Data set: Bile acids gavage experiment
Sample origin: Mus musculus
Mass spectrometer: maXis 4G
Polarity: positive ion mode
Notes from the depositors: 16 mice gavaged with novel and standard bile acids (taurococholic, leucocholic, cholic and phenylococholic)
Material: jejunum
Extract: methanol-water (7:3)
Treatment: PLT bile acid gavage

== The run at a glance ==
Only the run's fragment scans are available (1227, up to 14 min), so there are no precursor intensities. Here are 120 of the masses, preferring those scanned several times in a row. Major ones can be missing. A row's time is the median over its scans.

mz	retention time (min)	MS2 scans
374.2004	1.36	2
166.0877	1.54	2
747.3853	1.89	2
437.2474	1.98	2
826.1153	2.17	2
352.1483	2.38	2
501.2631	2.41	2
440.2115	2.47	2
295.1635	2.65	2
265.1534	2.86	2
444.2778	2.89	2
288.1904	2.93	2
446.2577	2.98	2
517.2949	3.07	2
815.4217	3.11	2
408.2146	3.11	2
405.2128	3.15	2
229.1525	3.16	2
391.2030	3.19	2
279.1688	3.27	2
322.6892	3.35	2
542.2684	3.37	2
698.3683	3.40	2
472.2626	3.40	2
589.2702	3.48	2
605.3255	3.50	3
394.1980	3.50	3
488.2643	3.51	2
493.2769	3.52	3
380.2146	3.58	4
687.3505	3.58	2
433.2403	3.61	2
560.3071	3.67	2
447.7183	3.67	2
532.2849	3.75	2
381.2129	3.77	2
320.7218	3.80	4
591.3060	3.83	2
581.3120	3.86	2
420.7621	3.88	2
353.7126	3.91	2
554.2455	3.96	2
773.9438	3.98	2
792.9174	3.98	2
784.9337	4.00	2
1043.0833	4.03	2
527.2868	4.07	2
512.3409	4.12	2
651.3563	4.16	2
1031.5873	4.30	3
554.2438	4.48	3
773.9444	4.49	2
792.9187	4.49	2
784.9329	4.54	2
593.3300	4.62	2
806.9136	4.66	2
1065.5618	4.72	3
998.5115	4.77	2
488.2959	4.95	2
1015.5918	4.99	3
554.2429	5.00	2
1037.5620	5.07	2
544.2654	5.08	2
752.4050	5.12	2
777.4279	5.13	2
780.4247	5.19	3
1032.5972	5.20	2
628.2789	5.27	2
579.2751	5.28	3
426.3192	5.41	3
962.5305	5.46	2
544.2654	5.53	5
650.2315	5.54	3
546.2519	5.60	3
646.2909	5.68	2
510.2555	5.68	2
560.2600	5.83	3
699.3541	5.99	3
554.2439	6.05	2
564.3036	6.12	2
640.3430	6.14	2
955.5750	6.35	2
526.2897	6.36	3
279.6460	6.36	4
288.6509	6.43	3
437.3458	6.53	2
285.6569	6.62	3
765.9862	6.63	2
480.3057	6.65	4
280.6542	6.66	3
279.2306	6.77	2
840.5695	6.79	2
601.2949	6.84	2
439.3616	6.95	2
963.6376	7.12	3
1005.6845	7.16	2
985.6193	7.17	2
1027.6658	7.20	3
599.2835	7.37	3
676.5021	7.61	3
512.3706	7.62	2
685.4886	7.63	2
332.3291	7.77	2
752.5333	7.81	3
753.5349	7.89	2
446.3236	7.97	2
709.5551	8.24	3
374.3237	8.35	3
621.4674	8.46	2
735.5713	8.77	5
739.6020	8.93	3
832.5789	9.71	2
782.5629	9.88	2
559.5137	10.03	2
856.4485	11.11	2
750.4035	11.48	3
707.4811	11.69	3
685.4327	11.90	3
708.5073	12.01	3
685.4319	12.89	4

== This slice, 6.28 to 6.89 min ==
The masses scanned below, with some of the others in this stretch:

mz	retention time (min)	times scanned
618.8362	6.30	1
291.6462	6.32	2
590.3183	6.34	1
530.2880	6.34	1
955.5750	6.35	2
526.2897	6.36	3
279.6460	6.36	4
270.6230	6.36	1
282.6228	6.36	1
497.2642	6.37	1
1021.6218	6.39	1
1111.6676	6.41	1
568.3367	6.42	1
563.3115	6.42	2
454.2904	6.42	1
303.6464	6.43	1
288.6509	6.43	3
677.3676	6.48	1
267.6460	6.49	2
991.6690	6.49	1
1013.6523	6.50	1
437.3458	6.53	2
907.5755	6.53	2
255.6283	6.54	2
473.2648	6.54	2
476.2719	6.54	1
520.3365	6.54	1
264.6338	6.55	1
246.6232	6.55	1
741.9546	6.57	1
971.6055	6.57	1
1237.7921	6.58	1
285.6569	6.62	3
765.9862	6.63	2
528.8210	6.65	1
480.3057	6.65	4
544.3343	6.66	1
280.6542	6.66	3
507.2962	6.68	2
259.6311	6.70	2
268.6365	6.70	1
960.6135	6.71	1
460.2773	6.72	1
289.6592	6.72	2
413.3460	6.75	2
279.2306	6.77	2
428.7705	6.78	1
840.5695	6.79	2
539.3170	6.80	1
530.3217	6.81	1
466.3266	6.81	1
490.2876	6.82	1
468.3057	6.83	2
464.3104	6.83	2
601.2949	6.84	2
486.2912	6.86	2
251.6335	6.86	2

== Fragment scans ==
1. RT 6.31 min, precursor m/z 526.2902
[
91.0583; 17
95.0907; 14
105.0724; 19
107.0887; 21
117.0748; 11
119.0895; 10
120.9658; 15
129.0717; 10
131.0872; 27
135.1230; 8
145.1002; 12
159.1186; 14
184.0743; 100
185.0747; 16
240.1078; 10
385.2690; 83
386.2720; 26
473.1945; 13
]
Ion formula C27H45NO7P+; adduct and structure open.

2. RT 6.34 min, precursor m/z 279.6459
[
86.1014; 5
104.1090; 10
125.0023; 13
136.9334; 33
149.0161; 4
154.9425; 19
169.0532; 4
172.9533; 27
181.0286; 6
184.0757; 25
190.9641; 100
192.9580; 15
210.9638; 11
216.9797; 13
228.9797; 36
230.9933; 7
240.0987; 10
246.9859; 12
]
Likely inorganic or metal-containing ion.

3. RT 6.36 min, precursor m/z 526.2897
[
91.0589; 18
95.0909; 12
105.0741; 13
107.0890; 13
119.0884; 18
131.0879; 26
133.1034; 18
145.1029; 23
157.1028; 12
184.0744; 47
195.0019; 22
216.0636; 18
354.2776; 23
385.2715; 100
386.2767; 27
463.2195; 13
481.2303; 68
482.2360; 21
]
Best ion formula, uncertain: C27H45NO7P+.

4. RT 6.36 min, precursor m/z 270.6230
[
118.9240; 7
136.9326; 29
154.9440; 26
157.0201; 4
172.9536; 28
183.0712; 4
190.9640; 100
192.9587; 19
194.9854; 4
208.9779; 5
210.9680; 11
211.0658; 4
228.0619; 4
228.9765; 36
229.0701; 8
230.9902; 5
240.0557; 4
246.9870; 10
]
Likely inorganic or metal-containing ion.

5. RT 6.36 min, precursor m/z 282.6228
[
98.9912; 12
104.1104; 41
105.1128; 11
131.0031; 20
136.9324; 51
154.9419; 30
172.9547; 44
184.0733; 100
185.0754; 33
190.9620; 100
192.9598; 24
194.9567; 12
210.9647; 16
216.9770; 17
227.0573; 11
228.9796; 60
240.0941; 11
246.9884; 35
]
Likely inorganic or metal-containing ion.

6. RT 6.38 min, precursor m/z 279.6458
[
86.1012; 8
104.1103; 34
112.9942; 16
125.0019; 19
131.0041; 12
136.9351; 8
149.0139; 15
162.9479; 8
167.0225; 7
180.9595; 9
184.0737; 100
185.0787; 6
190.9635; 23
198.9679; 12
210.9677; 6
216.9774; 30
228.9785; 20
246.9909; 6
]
Likely inorganic or metal-containing ion. A better scan would help confirm this.

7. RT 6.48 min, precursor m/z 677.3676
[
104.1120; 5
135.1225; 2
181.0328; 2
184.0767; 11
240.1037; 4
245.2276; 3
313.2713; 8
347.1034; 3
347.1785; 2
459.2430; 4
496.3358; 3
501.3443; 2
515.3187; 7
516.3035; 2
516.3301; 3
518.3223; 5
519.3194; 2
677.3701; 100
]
Precursor loses C6H10O5 to 515.3187.

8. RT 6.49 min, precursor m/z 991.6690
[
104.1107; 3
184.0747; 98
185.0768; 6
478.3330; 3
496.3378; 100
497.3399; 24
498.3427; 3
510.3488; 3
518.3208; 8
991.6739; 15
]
Ion formula C48H101N2O14P2+; adduct and structure open.
Peak assignments: 184.0747 C5H15NO4P+; 991.6739 C48H101N2O14P2+ precursor

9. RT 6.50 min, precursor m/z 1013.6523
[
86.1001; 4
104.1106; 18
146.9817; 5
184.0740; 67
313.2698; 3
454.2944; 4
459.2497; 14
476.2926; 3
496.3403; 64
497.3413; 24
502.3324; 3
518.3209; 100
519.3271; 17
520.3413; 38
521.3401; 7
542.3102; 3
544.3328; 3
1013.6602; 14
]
Ion formula C48H100N2NaO14P2+; adduct and structure open.
Peak assignments: 146.9817 C2H5NaO4P+; 1013.6602 C48H100N2NaO14P2+ precursor

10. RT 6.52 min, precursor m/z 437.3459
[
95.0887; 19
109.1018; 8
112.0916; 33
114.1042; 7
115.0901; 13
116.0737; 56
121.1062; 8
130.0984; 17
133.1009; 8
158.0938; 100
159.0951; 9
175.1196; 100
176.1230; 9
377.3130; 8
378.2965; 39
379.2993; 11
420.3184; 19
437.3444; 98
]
C24H44N4O3, seen as [M+H]+: FA 18:2 amide of arginine.
Peak assignments: 109.1018 C8H13+; 130.0984 C5H12N3O+; 133.1009 C10H13+; 175.1196 C6H15N4O2+

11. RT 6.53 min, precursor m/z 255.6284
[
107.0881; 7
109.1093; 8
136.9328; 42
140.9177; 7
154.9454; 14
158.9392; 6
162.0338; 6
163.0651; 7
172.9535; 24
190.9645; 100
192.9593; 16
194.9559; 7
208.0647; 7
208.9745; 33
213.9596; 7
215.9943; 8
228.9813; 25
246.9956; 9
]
Likely inorganic or metal-containing ion.

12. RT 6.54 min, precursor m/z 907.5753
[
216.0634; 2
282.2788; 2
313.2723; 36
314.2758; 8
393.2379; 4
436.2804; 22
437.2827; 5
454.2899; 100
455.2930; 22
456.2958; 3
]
Ion formula C42H89N2O14P2+; adduct and structure open.
Peak assignments: 393.2379 C21H33N2O5+

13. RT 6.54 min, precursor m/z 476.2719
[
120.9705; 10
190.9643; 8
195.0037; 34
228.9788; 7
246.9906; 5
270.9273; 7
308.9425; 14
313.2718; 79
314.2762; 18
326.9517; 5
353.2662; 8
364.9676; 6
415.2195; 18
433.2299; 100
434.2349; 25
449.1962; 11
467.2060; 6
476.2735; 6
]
Tentatively the lipid LPE 16:0 (C21H44NO7P, [M+Na]+).

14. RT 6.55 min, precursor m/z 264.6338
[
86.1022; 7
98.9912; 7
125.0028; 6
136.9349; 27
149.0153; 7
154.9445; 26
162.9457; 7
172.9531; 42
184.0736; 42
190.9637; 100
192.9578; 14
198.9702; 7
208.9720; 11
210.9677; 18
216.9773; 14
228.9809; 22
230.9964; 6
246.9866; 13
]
Likely inorganic or metal-containing ion.

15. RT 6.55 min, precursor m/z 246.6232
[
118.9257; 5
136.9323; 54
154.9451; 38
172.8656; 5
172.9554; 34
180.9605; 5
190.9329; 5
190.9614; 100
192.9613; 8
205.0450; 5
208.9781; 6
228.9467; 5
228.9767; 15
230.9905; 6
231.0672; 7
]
Likely inorganic or metal-containing ion.

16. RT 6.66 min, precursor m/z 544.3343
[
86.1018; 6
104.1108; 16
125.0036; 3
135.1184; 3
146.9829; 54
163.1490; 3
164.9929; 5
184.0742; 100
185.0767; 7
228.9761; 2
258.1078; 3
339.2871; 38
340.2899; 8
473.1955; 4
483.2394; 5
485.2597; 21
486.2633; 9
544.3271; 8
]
Ion formula C26H52NNaO7P+; adduct and structure open. Likely class: Glycerophospholipids.
Peak assignments: 146.9829 C2H5NaO4P+; 164.9929 C2H7NaO5P+; 339.2871 C19H40NaO3+

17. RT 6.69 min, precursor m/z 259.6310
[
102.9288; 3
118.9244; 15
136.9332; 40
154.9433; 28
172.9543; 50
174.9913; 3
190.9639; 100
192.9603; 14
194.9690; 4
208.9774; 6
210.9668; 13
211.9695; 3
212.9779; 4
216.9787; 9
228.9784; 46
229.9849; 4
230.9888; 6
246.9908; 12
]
Likely inorganic or metal-containing ion.

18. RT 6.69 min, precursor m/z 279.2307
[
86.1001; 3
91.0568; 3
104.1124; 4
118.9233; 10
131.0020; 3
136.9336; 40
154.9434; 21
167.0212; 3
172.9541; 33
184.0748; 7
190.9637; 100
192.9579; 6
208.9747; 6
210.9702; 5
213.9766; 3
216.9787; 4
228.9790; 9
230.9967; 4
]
Likely inorganic or metal-containing ion.

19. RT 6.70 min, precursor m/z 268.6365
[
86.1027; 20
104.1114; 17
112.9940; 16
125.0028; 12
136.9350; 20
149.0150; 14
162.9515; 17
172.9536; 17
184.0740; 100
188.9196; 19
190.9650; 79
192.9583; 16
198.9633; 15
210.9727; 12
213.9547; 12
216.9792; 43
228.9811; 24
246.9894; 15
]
Likely inorganic or metal-containing ion. A better scan would help confirm this.

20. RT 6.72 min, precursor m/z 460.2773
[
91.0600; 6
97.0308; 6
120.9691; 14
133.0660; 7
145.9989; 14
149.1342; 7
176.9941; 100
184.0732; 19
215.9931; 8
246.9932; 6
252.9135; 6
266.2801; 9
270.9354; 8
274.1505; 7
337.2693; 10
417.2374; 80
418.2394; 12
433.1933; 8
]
Ion formula C21H44NNaO6P+; adduct and structure open.
Peak assignments: 120.9691 C2H2O4P+; 133.0660 C9H9O+; 145.9989 C2H6NNaO3P+; 417.2374 C19H39NaO6P+ (C2H5N lost)

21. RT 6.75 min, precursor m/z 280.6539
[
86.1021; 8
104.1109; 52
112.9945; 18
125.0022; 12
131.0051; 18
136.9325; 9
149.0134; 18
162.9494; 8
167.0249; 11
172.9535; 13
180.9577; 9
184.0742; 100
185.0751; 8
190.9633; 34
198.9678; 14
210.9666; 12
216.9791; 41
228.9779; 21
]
Likely inorganic or metal-containing ion. A better scan would help confirm this.

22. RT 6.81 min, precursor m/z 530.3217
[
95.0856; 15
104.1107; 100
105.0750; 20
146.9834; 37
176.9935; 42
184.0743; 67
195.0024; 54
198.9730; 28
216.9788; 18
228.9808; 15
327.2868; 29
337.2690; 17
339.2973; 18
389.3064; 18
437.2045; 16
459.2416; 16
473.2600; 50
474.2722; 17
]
Precursor loses C2H8NO4P to 389.3064. By mass alone: 95.0856 C7H11+.

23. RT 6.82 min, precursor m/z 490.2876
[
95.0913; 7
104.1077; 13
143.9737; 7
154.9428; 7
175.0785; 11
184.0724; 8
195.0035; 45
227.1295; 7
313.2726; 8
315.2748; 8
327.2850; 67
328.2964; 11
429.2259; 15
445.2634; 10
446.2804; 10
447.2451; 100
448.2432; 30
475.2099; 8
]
Ion formula C22H46NNaO7P+; adduct and structure open.

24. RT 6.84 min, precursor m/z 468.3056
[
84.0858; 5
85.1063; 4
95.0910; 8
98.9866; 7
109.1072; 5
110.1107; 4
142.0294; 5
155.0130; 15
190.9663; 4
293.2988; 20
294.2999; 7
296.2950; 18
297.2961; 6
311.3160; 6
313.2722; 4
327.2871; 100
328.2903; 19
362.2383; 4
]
Ion formula C22H47NO7P+; adduct and structure open. A better scan would help confirm this.

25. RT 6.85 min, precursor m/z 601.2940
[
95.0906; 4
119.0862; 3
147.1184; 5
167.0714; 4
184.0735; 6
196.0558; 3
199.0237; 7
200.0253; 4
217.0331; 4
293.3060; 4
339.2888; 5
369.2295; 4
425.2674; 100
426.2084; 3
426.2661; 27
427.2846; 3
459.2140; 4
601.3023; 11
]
Best ion formula, uncertain: C31H46NaO10+.
Peak assignments: 167.0714 C9H11O3+; 199.0237 C8H7O6+; 217.0331 C6H10NaO7+; 425.2674 C25H38NaO4+; 601.3023 C31H46NaO10+ precursor

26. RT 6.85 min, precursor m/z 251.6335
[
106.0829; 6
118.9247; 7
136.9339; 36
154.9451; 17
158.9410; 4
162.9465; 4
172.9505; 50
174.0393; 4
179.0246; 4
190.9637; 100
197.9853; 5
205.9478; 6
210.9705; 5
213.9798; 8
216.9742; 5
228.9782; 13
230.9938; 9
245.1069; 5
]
Likely inorganic or metal-containing ion.

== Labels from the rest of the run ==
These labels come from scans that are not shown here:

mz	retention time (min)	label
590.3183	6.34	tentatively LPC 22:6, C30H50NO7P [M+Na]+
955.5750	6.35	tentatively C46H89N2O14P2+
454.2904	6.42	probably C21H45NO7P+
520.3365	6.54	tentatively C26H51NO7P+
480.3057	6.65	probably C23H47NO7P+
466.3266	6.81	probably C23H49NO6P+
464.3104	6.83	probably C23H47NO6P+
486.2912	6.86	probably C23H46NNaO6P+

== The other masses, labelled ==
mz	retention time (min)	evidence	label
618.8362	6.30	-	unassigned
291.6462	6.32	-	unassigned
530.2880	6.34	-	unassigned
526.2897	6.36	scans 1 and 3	probably C27H45NO7P+
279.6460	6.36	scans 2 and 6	probably an inorganic or metal-containing ion
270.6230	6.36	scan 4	probably an inorganic or metal-containing ion
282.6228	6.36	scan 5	probably an inorganic or metal-containing ion
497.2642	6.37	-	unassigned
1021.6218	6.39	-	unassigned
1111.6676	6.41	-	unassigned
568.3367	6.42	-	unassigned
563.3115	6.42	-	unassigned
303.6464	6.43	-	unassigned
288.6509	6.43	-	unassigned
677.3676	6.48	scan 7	unassigned
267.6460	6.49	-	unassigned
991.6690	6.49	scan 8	C48H101N2O14P2+
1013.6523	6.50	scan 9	C48H100N2NaO14P2+
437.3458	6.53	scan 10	putatively FA 18:2 amide of arginine, C24H44N4O3 [M+H]+
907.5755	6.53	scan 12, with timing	probably [2M+H]+ of the molecule that gives 476.2719 (tentatively LPE 16:0)
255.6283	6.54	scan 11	probably an inorganic or metal-containing ion
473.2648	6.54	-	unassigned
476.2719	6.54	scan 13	tentatively LPE 16:0, C21H44NO7P [M+Na]+
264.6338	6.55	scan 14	probably an inorganic or metal-containing ion
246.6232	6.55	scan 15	probably an inorganic or metal-containing ion
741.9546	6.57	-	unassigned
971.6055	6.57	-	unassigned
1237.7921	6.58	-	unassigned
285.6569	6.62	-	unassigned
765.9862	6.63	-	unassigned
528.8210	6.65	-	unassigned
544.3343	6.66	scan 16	C26H52NNaO7P+
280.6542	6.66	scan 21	probably an inorganic or metal-containing ion
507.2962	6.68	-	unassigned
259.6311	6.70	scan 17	probably an inorganic or metal-containing ion
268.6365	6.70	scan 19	probably an inorganic or metal-containing ion
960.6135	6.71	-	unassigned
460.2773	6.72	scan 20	C21H44NNaO6P+
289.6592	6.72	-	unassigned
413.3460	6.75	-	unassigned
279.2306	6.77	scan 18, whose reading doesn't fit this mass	unassigned
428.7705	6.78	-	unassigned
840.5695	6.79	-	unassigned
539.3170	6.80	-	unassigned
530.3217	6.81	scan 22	unassigned
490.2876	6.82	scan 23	probably C22H46NNaO7P+
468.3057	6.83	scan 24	probably C22H47NO7P+
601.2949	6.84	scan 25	tentatively C31H46NaO10+
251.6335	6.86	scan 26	probably an inorganic or metal-containing ion

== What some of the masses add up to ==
- At 6.54 min, 2 masses probably come from one molecule, tentatively LPE 16:0 (C21H44NO7P): 476.2719 [M+Na]+ and 907.5755 [2M+H]+.